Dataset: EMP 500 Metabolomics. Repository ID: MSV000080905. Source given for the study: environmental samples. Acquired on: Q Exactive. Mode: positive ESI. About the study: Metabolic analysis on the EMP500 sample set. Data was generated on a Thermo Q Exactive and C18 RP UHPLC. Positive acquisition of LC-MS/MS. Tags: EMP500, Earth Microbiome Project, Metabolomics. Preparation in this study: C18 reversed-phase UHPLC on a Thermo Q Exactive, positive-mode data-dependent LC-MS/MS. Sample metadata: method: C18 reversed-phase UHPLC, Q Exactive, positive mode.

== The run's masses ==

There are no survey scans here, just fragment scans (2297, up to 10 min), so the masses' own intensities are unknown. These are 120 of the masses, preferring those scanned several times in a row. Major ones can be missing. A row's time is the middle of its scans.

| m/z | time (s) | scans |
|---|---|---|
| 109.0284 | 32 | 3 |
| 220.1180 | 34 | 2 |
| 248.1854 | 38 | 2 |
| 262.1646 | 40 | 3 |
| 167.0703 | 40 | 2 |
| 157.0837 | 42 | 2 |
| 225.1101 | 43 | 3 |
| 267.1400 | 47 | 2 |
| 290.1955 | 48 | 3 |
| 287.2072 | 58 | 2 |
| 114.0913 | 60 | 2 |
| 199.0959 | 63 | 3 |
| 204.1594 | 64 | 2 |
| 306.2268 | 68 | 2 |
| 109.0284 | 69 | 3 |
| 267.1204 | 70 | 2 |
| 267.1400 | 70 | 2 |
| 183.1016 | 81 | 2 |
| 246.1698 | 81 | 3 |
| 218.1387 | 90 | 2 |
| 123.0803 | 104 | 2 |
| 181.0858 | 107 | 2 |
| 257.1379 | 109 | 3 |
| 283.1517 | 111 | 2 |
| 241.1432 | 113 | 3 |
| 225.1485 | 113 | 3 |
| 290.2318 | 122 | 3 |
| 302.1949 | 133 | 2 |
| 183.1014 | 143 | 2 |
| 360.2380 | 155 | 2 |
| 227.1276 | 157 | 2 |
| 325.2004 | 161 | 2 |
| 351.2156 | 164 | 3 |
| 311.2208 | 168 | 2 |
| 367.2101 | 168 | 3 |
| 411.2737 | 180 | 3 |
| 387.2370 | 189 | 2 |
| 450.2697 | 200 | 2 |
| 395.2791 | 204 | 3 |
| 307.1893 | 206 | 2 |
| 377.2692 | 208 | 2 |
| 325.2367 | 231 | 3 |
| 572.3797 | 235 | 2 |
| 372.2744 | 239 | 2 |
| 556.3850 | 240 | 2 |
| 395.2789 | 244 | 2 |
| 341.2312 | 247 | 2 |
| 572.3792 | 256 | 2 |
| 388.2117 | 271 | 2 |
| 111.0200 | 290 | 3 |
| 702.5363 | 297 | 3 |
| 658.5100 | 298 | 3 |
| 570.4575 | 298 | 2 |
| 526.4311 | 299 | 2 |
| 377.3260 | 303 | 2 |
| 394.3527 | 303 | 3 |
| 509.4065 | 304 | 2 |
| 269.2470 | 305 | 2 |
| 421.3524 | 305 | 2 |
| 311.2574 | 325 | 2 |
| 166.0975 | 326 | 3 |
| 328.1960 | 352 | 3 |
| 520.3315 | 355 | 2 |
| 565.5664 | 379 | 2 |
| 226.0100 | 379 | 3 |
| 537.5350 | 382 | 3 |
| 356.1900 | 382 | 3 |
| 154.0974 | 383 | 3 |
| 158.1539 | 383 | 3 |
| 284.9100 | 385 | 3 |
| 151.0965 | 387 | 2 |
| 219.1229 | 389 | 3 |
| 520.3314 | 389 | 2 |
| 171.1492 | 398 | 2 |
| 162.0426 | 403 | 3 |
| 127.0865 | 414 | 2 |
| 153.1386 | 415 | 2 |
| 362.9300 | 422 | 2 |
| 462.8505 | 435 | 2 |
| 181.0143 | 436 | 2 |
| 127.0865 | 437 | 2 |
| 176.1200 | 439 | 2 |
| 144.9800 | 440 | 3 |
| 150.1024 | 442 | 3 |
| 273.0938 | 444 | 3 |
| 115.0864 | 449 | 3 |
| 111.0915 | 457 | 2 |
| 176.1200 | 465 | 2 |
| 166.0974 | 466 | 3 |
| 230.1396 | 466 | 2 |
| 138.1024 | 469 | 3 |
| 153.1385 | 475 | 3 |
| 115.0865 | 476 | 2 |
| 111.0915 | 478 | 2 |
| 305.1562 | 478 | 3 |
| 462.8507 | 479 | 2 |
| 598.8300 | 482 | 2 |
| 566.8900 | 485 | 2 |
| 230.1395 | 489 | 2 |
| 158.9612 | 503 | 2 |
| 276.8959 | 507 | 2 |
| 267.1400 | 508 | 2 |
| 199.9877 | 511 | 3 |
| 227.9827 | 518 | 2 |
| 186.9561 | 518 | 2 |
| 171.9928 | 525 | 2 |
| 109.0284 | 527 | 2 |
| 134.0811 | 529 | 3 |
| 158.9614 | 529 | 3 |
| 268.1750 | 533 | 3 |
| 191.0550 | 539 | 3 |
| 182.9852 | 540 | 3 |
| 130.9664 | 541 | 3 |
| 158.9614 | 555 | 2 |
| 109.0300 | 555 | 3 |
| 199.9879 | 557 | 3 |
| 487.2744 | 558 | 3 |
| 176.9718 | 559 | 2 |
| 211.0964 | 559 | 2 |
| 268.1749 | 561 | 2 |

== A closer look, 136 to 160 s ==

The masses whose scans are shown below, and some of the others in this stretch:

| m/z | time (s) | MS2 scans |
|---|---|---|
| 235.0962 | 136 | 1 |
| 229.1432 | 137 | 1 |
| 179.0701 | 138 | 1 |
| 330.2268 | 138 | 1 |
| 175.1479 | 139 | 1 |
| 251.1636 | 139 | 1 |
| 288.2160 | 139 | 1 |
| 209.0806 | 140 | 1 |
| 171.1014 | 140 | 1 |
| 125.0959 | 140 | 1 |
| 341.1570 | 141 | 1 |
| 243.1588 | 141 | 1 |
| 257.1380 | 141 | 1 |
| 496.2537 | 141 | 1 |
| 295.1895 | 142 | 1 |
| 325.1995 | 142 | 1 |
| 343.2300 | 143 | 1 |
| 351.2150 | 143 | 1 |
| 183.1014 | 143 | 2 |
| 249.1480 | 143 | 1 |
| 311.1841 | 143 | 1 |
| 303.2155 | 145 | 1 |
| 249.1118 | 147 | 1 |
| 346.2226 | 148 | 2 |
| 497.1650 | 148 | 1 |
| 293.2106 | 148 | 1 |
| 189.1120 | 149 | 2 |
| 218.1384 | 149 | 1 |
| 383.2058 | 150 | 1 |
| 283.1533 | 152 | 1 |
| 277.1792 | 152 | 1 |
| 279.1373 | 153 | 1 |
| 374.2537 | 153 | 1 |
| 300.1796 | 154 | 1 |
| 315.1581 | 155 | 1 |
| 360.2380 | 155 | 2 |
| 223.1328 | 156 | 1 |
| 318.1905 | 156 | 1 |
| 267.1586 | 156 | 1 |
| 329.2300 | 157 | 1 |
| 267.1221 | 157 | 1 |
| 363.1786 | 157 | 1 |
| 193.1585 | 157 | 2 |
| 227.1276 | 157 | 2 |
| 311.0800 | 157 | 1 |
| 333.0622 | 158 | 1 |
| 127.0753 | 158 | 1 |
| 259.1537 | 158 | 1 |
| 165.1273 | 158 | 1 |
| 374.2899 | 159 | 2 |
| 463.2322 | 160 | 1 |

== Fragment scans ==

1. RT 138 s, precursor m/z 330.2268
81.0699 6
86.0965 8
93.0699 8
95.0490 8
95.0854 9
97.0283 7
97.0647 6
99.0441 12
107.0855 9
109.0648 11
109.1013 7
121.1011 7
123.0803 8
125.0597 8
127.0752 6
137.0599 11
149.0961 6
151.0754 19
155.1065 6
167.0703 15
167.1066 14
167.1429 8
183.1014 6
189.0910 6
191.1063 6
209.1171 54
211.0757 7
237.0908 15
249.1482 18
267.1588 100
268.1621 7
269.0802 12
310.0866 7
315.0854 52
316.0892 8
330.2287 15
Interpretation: C17H32NO5+; most likely C17H28O5 as [M+NH4]+. No structure assigned. (p = 0.81).
Structure candidates for C17H28O5 [M+NH4]+, most likely first:
- 0.22 Arteether, CCOC1OC2OC3(C)CCC4C(C)CCC(C1C)C24OO3
- 0.78 not listed
Peaks:
- 81.0699 C6H9+
- 93.0699 C7H9+
- 95.0490 C6H7O+
- 95.0854 C7H11+
- 97.0283 C5H5O2+
- 97.0647 C6H9O+
- 99.0441 C5H7O2+
- 107.0855 C8H11+
- 109.0648 C7H9O+
- 109.1013 C8H13+
- 121.1011 C9H13+
- 123.0803 C8H11O+
- 125.0597 C7H9O2+
- 127.0752 C7H11O2+
- 137.0599 C8H9O2+
- 149.0961 C10H13O+
- 151.0754 C9H11O2+
- 155.1065 C9H15O2+
- 167.0703 C9H11O3+
- 167.1066 C10H15O2+
- 167.1429 C11H19O+
- 183.1014 C10H15O3+
- 249.1482 C15H21O3+
- 267.1588 C15H23O4+
- 330.2287 C17H32NO5+ precursor

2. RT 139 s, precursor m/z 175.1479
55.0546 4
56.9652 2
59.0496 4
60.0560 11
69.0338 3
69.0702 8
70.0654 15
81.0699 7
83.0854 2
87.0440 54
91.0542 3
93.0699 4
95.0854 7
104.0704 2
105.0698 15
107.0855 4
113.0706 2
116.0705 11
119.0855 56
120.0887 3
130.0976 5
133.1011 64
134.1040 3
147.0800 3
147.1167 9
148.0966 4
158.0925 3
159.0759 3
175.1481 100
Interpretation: Mass differences fit C2H4 to 147.1167, C3H6 to 133.1011, C4H8 to 119.0855. Fragments with one fitting formula: 147.1167 C11H15+, 133.1011 C10H13+, 119.0855 C9H11+, 107.0855 C8H11+, 105.0698 C8H9+, 95.0854 C7H11+, 93.0699 C7H9+, 81.0699 C6H9+, 69.0702 C5H9+, 55.0546 C4H7+.

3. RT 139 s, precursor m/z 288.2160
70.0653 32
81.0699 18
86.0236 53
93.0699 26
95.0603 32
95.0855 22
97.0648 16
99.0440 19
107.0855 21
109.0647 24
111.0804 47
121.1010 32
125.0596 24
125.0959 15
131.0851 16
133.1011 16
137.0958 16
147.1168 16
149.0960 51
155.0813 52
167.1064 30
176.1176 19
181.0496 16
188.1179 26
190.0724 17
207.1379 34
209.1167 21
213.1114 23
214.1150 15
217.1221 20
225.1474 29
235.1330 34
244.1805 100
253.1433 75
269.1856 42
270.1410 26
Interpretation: Tentative composition C15H30NO4+. A better scan would help confirm this.

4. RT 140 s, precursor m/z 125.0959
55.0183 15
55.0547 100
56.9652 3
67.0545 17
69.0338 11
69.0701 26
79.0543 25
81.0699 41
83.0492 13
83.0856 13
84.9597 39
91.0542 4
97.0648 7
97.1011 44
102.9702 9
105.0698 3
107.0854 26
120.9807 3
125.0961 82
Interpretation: Ion formula C8H13O+; adduct and structure open. (p = 1.00).
Peaks:
- 55.0183 C3H3O+ (loss of C5H10)
- 55.0547 C4H7+ (loss of C4H6O)
- 67.0545 C5H7+ (loss of C3H6O)
- 69.0338 C4H5O+ (loss of C4H8)
- 69.0701 C5H9+ (loss of C3H4O)
- 79.0543 C6H7+ (loss of C2H6O)
- 81.0699 C6H9+ (loss of C2H4O)
- 83.0492 C5H7O+ (loss of C3H6)
- 83.0856 C6H11+ (loss of C2H2O)
- 91.0542 C7H7+
- 97.0648 C6H9O+ (loss of C2H4)
- 97.1011 C7H13+ (loss of CO)
- 107.0854 C8H11+ (loss of H2O)
- 125.0961 C8H13O+ precursor

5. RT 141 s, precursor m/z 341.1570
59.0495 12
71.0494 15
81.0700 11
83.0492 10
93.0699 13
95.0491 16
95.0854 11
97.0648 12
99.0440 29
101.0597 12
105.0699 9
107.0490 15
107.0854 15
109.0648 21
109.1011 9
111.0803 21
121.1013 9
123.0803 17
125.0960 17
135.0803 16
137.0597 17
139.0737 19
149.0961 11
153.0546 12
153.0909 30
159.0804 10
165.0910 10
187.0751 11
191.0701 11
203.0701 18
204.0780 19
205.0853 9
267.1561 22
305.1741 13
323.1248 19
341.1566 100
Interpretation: Tentative composition C15H26NaO7+. Another ion of the same compound would help confirm this. (p = 0.73).
Peaks:
- 59.0495 C3H7O+
- 71.0494 C4H7O+
- 81.0700 C6H9+
- 83.0492 C5H7O+
- 93.0699 C7H9+
- 95.0491 C6H7O+
- 95.0854 C7H11+
- 97.0648 C6H9O+
- 99.0440 C5H7O2+
- 101.0597 C5H9O2+
- 105.0699 C8H9+
- 107.0490 C7H7O+
- 107.0854 C8H11+
- 109.0648 C7H9O+
- 109.1011 C8H13+
- 111.0803 C7H11O+
- 121.1013 C9H13+
- 123.0803 C8H11O+
- 125.0960 C8H13O+
- 135.0803 C9H11O+
- 137.0597 C8H9O2+
- 139.0737 C6H12NaO2+
- 149.0961 C10H13O+
- 153.0546 C8H9O3+
- 153.0909 C9H13O2+
- 159.0804 C11H11O+
- 165.0910 C10H13O2+
- 187.0751 C12H11O2+
- 203.0701 C12H11O3+
- 204.0780 C12H12O3+•
- 205.0853 C12H13O3+
- 267.1561 C13H24NaO4+ (loss of C2H2O3)
- 341.1566 C15H26NaO7+ precursor

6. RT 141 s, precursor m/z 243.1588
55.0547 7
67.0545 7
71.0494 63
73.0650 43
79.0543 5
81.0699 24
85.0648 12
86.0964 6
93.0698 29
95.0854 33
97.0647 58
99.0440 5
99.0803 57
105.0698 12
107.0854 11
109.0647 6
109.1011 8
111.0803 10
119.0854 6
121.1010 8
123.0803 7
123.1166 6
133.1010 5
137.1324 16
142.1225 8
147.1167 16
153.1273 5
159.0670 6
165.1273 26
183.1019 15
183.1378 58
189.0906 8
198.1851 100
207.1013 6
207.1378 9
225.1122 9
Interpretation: C13H23O4+; most likely C13H22O4 as [M+H]+. No structure assigned. (p = 0.89).
Peaks:
- 55.0547 C4H7+
- 67.0545 C5H7+
- 71.0494 C4H7O+
- 73.0650 C4H9O+
- 79.0543 C6H7+
- 81.0699 C6H9+
- 85.0648 C5H9O+
- 93.0698 C7H9+
- 95.0854 C7H11+
- 97.0647 C6H9O+
- 99.0440 C5H7O2+
- 99.0803 C6H11O+
- 105.0698 C8H9+
- 107.0854 C8H11+
- 109.0647 C7H9O+
- 109.1011 C8H13+
- 111.0803 C7H11O+
- 119.0854 C9H11+
- 121.1010 C9H13+
- 123.0803 C8H11O+
- 123.1166 C9H15+
- 133.1010 C10H13+
- 137.1324 C10H17+
- 147.1167 C11H15+
- 153.1273 C10H17O+ (loss of C3H6O3)
- 165.1273 C11H17O+ (loss of C2H6O3)
- 183.1019 C10H15O3+ (loss of C3H8O)
- 183.1378 C11H19O2+ (loss of C2H4O2)
- 207.1378 C13H19O2+ (loss of 2 H2O)

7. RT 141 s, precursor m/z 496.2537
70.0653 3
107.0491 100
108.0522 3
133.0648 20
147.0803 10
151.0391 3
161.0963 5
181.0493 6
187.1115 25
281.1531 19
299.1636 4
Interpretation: [M+NH4]+ of C25H34O9; a weak lead is OCC1OC(OC(CCc2ccc(O)cc2)CC(O)CCc2ccc(O)cc2)C(O)C(O)C1O or something close to it. (p = 0.52).
Peaks:
- 107.0491 C7H7O+
- 133.0648 C9H9O+
- 147.0803 C10H11O+
- 161.0963 C11H13O+
- 181.0493 C9H9O4+
- 187.1115 C13H15O+

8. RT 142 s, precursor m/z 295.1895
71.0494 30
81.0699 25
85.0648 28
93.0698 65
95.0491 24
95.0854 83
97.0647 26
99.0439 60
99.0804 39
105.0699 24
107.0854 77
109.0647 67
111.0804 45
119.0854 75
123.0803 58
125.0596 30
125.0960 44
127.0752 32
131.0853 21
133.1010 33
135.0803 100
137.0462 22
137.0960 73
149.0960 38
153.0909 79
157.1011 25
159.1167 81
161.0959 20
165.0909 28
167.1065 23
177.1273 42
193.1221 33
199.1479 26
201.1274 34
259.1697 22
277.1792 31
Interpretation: C17H27O4+; most likely C17H26O4 as [M+H]+. No structure assigned. (p = 0.81).
Peaks:
- 71.0494 C4H7O+
- 81.0699 C6H9+
- 85.0648 C5H9O+
- 93.0698 C7H9+
- 95.0491 C6H7O+
- 95.0854 C7H11+
- 97.0647 C6H9O+
- 99.0439 C5H7O2+
- 99.0804 C6H11O+
- 105.0699 C8H9+
- 107.0854 C8H11+
- 109.0647 C7H9O+
- 111.0804 C7H11O+
- 119.0854 C9H11+
- 123.0803 C8H11O+
- 125.0596 C7H9O2+
- 125.0960 C8H13O+
- 127.0752 C7H11O2+
- 131.0853 C10H11+
- 133.1010 C10H13+
- 135.0803 C9H11O+
- 137.0960 C9H13O+
- 149.0960 C10H13O+
- 153.0909 C9H13O2+
- 157.1011 C12H13+
- 159.1167 C12H15+
- 161.0959 C11H13O+
- 165.0909 C10H13O2+
- 167.1065 C10H15O2+
- 177.1273 C12H17O+
- 193.1221 C12H17O2+
- 199.1479 C15H19+
- 201.1274 C14H17O+
- 259.1697 C17H23O2+ (loss of 2 H2O)
- 277.1792 C17H25O3+ (loss of H2O)

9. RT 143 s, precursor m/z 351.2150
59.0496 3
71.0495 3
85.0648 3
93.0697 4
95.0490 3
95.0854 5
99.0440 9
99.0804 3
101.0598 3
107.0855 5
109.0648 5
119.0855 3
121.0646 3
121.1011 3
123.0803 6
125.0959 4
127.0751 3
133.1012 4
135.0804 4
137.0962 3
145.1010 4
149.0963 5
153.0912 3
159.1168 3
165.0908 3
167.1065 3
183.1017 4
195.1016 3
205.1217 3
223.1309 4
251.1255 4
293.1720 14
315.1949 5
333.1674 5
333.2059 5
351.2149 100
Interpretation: Mass differences fit 2 H2O to 315.1949. Fragments with one fitting formula: 159.1168 C12H15+, 153.0912 C9H13O2+, 149.0963 C10H13O+, 145.1010 C11H13+, 137.0962 C9H13O+, 135.0804 C9H11O+, 133.1012 C10H13+, 127.0751 C7H11O2+, 125.0959 C8H13O+, 123.0803 C8H11O+, 121.1011 C9H13+, 121.0646 C8H9O+, 119.0855 C9H11+, 109.0648 C7H9O+, 107.0855 C8H11+, 101.0598 C5H9O2+, 99.0804 C6H11O+, 99.0440 C5H7O2+, 95.0854 C7H11+, 95.0490 C6H7O+, 93.0697 C7H9+, 85.0648 C5H9O+, 71.0495 C4H7O+, 59.0496 C3H7O+.

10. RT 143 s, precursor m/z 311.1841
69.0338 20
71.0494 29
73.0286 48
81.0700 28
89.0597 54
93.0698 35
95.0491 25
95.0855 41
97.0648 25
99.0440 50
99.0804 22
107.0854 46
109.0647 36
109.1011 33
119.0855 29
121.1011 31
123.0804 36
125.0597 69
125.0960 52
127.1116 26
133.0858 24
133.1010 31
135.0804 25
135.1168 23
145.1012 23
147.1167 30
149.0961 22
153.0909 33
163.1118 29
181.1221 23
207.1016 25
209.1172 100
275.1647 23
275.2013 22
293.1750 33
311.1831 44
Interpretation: Mass differences fit H2O to 293.1750. Fragments with one fitting formula: 163.1118 C11H15O+, 149.0961 C10H13O+, 147.1167 C11H15+, 145.1012 C11H13+, 135.1168 C10H15+, 135.0804 C9H11O+, 133.1010 C10H13+, 133.0858 C6H13O3+, 127.1116 C8H15O+, 125.0960 C8H13O+, 125.0597 C7H9O2+, 123.0804 C8H11O+, 121.1011 C9H13+, 119.0855 C9H11+, 109.1011 C8H13+, 109.0647 C7H9O+, 107.0854 C8H11+, 99.0804 C6H11O+, 99.0440 C5H7O2+, 97.0648 C6H9O+, 95.0855 C7H11+, 95.0491 C6H7O+, 93.0698 C7H9+, 89.0597 C4H9O2+, 81.0700 C6H9+, 73.0286 C3H5O2+, 71.0494 C4H7O+, 69.0338 C4H5O+. Possible markers: 133.0858 (polyethylene glycol unit), 89.0597 (polyethylene glycol unit).

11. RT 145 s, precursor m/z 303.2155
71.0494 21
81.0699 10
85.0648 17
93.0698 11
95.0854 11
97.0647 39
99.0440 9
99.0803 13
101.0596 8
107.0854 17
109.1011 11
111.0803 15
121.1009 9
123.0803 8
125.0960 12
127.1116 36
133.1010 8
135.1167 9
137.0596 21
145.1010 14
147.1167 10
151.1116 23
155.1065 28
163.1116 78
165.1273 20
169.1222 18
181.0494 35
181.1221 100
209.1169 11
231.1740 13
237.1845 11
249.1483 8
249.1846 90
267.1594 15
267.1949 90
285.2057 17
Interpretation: C16H31O5+; most likely C16H30O5 as [M+H]+. No structure assigned. (p = 0.96).
Peaks:
- 71.0494 C4H7O+
- 81.0699 C6H9+
- 85.0648 C5H9O+
- 93.0698 C7H9+
- 95.0854 C7H11+
- 97.0647 C6H9O+
- 99.0440 C5H7O2+
- 99.0803 C6H11O+
- 101.0596 C5H9O2+
- 107.0854 C8H11+
- 109.1011 C8H13+
- 111.0803 C7H11O+
- 121.1009 C9H13+
- 123.0803 C8H11O+
- 125.0960 C8H13O+
- 127.1116 C8H15O+
- 133.1010 C10H13+
- 135.1167 C10H15+
- 137.0596 C8H9O2+
- 145.1010 C11H13+
- 147.1167 C11H15+
- 151.1116 C10H15O+
- 155.1065 C9H15O2+
- 163.1116 C11H15O+
- 165.1273 C11H17O+
- 169.1222 C10H17O2+
- 231.1740 C16H23O+
- 237.1845 C15H25O2+
- 249.1846 C16H25O2+ (loss of 3 H2O)
- 267.1949 C16H27O3+ (loss of 2 H2O)
- 285.2057 C16H29O4+ (loss of H2O)

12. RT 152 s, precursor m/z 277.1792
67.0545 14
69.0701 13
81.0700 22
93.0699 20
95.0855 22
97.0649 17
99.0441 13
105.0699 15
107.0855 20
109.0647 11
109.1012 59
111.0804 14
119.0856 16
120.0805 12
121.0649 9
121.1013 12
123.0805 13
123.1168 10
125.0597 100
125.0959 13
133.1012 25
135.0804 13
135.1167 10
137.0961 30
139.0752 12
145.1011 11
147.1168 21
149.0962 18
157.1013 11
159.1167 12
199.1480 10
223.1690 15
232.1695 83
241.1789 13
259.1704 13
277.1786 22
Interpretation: Fragments with one fitting formula: 159.1167 C12H15+, 157.1013 C12H13+, 149.0962 C10H13O+, 147.1168 C11H15+, 145.1011 C11H13+, 137.0961 C9H13O+, 135.1167 C10H15+, 135.0804 C9H11O+, 133.1012 C10H13+, 125.0959 C8H13O+, 125.0597 C7H9O2+, 123.1168 C9H15+, 123.0805 C8H11O+, 121.1013 C9H13+, 121.0649 C8H9O+, 119.0856 C9H11+, 111.0804 C7H11O+, 109.1012 C8H13+, 109.0647 C7H9O+, 107.0855 C8H11+, 105.0699 C8H9+, 99.0441 C5H7O2+, 97.0649 C6H9O+, 95.0855 C7H11+, 93.0699 C7H9+, 81.0700 C6H9+, 69.0701 C5H9+, 67.0545 C5H7+.

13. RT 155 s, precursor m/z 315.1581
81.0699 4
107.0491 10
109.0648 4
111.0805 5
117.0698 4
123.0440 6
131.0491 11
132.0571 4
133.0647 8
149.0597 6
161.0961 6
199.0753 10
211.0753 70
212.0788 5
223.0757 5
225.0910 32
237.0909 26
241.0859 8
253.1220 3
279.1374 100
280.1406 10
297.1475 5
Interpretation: C19H23O4+; most likely C19H22O4 as [M+H]+. No structure assigned. (p = 0.89).
Structure candidates for C19H22O4 [M+H]+, most likely first:
- 0.24 Oc1ccc2cc1Oc1ccc(cc1)CCC(O)CC(O)CC2
- 0.05 Oc1ccc2cc1Oc1ccc(cc1)CCCCC(O)C(O)C2 (in silico)
- 0.71 not listed
Peaks:
- 81.0699 C6H9+
- 107.0491 C7H7O+
- 109.0648 C7H9O+
- 111.0805 C7H11O+
- 123.0440 C7H7O2+
- 131.0491 C9H7O+
- 133.0647 C9H9O+
- 149.0597 C9H9O2+
- 161.0961 C11H13O+
- 199.0753 C13H11O2+
- 211.0753 C14H11O2+
- 225.0910 C15H13O2+ (loss of C4H10O2)
- 237.0909 C16H13O2+
- 241.0859 C15H13O3+ (loss of C4H10O)
- 279.1374 C19H19O2+ (loss of 2 H2O)
- 297.1475 C19H21O3+ (loss of H2O)

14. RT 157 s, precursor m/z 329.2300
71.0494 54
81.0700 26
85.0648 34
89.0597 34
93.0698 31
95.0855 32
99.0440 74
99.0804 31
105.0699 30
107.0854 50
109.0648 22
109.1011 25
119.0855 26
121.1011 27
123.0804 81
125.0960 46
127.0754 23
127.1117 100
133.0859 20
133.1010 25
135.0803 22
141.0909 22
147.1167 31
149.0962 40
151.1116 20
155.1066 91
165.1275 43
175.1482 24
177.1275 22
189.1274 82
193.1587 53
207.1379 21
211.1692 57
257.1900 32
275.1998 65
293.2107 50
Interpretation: Tentative composition C16H34NaO5+. Another ion of the same compound would help confirm this. (p = 0.73).
Peaks:
- 71.0494 C4H7O+
- 81.0700 C6H9+
- 85.0648 C5H9O+
- 89.0597 C4H9O2+
- 93.0698 C7H9+
- 95.0855 C7H11+
- 99.0440 C5H7O2+
- 99.0804 C6H11O+
- 105.0699 C8H9+
- 107.0854 C8H11+
- 109.0648 C7H9O+
- 109.1011 C8H13+
- 119.0855 C9H11+
- 121.1011 C9H13+
- 123.0804 C8H11O+
- 125.0960 C8H13O+
- 127.0754 C7H11O2+
- 127.1117 C8H15O+
- 133.0859 C6H13O3+
- 133.1010 C10H13+
- 135.0803 C9H11O+
- 141.0909 C8H13O2+
- 147.1167 C11H15+
- 149.0962 C10H13O+
- 151.1116 C10H15O+
- 155.1066 C9H15O2+
- 165.1275 C11H17O+
- 175.1482 C13H19+
- 177.1275 C12H17O+
- 193.1587 C13H21O+
- 211.1692 C13H23O2+

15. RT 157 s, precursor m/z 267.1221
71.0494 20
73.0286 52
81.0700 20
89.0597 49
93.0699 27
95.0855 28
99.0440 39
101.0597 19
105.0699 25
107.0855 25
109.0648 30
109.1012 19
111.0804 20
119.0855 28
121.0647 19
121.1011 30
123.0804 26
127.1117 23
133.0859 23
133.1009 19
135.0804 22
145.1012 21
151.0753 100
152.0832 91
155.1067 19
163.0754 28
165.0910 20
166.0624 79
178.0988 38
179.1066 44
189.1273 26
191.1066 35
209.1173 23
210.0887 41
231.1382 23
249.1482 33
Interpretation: Tentative composition C14H19O5+. (p = 0.63).
Peaks:
- 71.0494 C4H7O+
- 73.0286 C3H5O2+
- 81.0700 C6H9+
- 89.0597 C4H9O2+
- 93.0699 C7H9+
- 95.0855 C7H11+
- 99.0440 C5H7O2+
- 101.0597 C5H9O2+
- 105.0699 C8H9+
- 107.0855 C8H11+
- 109.0648 C7H9O+
- 109.1012 C8H13+
- 111.0804 C7H11O+
- 119.0855 C9H11+
- 121.0647 C8H9O+
- 121.1011 C9H13+
- 123.0804 C8H11O+
- 127.1117 C8H15O+
- 133.0859 C6H13O3+
- 133.1009 C10H13+
- 135.0804 C9H11O+
- 145.1012 C11H13+
- 151.0753 C9H11O2+
- 152.0832 C9H12O2+•
- 155.1067 C9H15O2+
- 163.0754 C10H11O2+
- 165.0910 C10H13O2+
- 166.0624 C9H10O3+•
- 178.0988 C11H14O2+•
- 179.1066 C11H15O2+ (loss of C3H4O3)
- 189.1273 C13H17O+ (loss of CH2O4)
- 191.1066 C12H15O2+ (loss of C2H4O3)
- 209.1173 C12H17O3+ (loss of C2H2O2)
- 210.0887 C11H14O4+•

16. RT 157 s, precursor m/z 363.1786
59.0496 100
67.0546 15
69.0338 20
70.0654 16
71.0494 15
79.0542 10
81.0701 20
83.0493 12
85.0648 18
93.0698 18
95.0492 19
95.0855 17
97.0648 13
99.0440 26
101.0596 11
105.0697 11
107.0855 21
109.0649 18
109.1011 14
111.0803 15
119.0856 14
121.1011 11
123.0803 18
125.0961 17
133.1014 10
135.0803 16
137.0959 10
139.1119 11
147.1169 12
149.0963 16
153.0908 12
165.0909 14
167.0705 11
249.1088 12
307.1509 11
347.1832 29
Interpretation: Fragments with one fitting formula: 167.0705 C9H11O3+, 149.0963 C10H13O+, 147.1169 C11H15+, 139.1119 C9H15O+, 137.0959 C9H13O+, 135.0803 C9H11O+, 133.1014 C10H13+, 125.0961 C8H13O+, 123.0803 C8H11O+, 121.1011 C9H13+, 119.0856 C9H11+, 111.0803 C7H11O+, 109.1011 C8H13+, 109.0649 C7H9O+, 107.0855 C8H11+, 105.0697 C8H9+, 101.0596 C5H9O2+, 99.0440 C5H7O2+, 97.0648 C6H9O+, 95.0855 C7H11+, 95.0492 C6H7O+, 93.0698 C7H9+, 85.0648 C5H9O+, 83.0493 C5H7O+, 81.0701 C6H9+, 79.0542 C6H7+, 71.0494 C4H7O+, 70.0654 C4H8N+, 69.0338 C4H5O+, 67.0546 C5H7+, 59.0496 C3H7O+. Possible markers: 70.0654 (proline immonium).

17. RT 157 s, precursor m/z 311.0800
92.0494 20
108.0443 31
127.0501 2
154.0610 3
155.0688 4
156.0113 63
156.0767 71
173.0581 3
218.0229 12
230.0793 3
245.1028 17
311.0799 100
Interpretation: [M+H]+ of Sulfadimethoxine (C12H14N4O4S); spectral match. COc1cc(NS(=O)(=O)c2ccc(N)cc2)nc(OC)n1 Alternative with the same formula: Sulfadoxine (COc1ncnc(NS(=O)(=O)c2ccc(N)cc2)c1OC). Class: Benzenoids > Benzene and substituted derivatives.
Peaks:
- 92.0494 C6H6N+
- 108.0443 C6H6NO+
- 127.0501 C5H7N2O2+
- 154.0610 C6H8N3O2+
- 156.0113 C6H6NO2S+
- 156.0767 C6H10N3O2+
- 218.0229 C6H8N3O4S+ (loss of C6H7N)
- 245.1028 C12H13N4O2+ (loss of H2O2S)
- 311.0799 C12H15N4O4S+ precursor

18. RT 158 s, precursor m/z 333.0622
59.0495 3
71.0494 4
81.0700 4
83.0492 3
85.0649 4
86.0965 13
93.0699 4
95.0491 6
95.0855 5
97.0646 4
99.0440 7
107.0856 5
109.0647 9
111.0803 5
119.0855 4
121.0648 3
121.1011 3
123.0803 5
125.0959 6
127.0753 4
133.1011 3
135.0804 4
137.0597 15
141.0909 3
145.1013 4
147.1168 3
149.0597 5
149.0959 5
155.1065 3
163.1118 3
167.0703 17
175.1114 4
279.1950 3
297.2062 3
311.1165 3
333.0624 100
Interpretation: Comes out with scan 17, and the two masses fit one molecule, C12H14N4O4S, as [M+H]+ there and [M+Na]+ here. [M+Na]+ of C12H14N4O4S; a weak lead is Sulfadimethoxine, COc1cc(NS(=O)(=O)c2ccc(N)cc2)nc(OC)n1 or something close to it. Another ion of the same compound would help confirm this. (p = 0.61).
Peaks:
- 59.0495 C3H7O+
- 71.0494 C4H7O+
- 81.0700 C6H9+
- 83.0492 C5H7O+
- 85.0649 C5H9O+
- 93.0699 C7H9+
- 95.0491 C6H7O+
- 95.0855 C7H11+
- 97.0646 C6H9O+
- 99.0440 C5H7O2+
- 107.0856 C8H11+
- 109.0647 C7H9O+
- 111.0803 C7H11O+
- 119.0855 C9H11+
- 121.0648 C8H9O+
- 121.1011 C9H13+
- 123.0803 C8H11O+
- 125.0959 C8H13O+
- 127.0753 C7H11O2+
- 133.1011 C10H13+
- 135.0804 C9H11O+
- 137.0597 C8H9O2+
- 141.0909 C8H13O2+
- 149.0597 C9H9O2+
- 149.0959 C10H13O+
- 167.0703 C9H11O3+
- 333.0624 C12H14N4NaO4S+ precursor

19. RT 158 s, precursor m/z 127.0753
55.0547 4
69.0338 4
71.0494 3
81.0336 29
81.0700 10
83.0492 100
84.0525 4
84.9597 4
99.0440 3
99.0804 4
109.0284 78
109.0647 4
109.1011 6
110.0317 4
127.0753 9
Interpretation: Tentatively 2-(Ethoxymethyl)furan, CCOCc1ccco1 (C7H10O2, [M+H]+). (p = 0.60).
Structure candidates for C7H10O2 [M+H]+, most likely first:
- 0.60 2-(Ethoxymethyl)furan, CCOCc1ccco1
- 0.04 2-(3,4-dihydro-2H-pyran-4-yl)acetaldehyde, O=CCC1C=COCC1
- 0.36 not listed
Peaks:
- 69.0338 C4H5O+ (loss of C3H6O)
- 81.0336 C5H5O+ (loss of C2H6O)
- 81.0700 C6H9+ (loss of CH2O2)
- 83.0492 C5H7O+ (loss of C2H4O)
- 99.0804 C6H11O+ (loss of CO)
- 127.0753 C7H11O2+ precursor

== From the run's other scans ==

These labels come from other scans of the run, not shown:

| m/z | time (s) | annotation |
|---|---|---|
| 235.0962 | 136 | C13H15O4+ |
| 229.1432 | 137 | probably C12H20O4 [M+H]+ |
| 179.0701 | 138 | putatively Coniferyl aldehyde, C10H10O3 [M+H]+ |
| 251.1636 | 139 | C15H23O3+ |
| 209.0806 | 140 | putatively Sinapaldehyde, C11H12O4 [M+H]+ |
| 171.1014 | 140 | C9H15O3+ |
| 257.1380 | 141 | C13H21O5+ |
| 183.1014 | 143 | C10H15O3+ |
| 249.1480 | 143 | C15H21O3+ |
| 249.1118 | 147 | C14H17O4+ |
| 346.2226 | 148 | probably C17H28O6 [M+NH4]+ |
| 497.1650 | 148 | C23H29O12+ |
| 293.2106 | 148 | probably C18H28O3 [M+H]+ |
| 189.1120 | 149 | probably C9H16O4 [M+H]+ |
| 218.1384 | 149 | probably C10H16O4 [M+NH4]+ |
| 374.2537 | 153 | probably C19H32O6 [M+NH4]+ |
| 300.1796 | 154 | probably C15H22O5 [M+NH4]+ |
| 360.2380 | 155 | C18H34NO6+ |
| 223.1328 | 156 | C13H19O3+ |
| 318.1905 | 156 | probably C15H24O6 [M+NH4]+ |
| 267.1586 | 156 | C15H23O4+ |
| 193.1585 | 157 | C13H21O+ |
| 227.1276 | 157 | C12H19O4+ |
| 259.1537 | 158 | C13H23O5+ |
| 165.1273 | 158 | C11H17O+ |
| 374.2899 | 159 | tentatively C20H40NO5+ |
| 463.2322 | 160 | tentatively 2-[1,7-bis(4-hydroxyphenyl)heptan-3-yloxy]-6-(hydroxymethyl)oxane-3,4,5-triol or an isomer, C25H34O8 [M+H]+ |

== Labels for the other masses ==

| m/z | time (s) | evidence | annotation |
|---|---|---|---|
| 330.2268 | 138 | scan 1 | probably C17H28O5 [M+NH4]+ |
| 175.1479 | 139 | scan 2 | no label |
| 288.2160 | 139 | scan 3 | tentatively C15H30NO4+ |
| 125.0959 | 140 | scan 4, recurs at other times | C8H13O+ (perhaps background, or a peak's tail) |
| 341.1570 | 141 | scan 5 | tentatively C15H26NaO7+ |
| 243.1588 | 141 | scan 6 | probably C13H22O4 [M+H]+ |
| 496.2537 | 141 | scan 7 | tentatively OCC1OC(OC(CCc2ccc(O)cc2)CC(O)CCc2ccc(O)cc2)C(O)C(O)C1O or an isomer, C25H34O9 [M+NH4]+ |
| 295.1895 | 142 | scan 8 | probably C17H26O4 [M+H]+ |
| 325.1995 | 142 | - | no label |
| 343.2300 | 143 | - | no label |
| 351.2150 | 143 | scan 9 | no label |
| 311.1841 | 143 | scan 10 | no label |
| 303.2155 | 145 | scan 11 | probably C16H30O5 [M+H]+ |
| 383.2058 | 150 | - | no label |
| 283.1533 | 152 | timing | probably [M+H-H2O]+ of the molecule that gives 318.1905 (C15H24O6) |
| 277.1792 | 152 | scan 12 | no label |
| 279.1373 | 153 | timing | probably [M+H-2H2O]+ of the molecule that gives 315.1581 (C19H22O4) |
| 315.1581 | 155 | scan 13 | probably C19H22O4 [M+H]+ |
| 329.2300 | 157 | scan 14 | tentatively C16H34NaO5+ |
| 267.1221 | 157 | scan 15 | tentatively C14H19O5+ |
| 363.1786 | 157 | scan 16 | no label |
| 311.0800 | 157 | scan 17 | putatively Sulfadimethoxine or an isomer, C12H14N4O4S [M+H]+, often an added standard |
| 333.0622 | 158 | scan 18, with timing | probably [M+Na]+ of the molecule that gives 311.0800 (putatively Sulfadimethoxine or an isomer), often an added standard |
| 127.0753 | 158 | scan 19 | tentatively 2-(Ethoxymethyl)furan, C7H10O2 [M+H]+ |

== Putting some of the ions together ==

- At 155 s, 2 masses probably come from one molecule, C19H22O4: 315.1581 [M+H]+ and 279.1373 [M+H-2H2O]+.
- At 156 s, 2 masses probably come from one molecule, C15H24O6: 318.1905 [M+NH4]+ and 283.1533 [M+H-H2O]+.
- At 157 s, 2 masses probably come from one molecule, putatively Sulfadimethoxine or an isomer (C12H14N4O4S), often an added standard: 311.0800 [M+H]+ and 333.0622 [M+Na]+.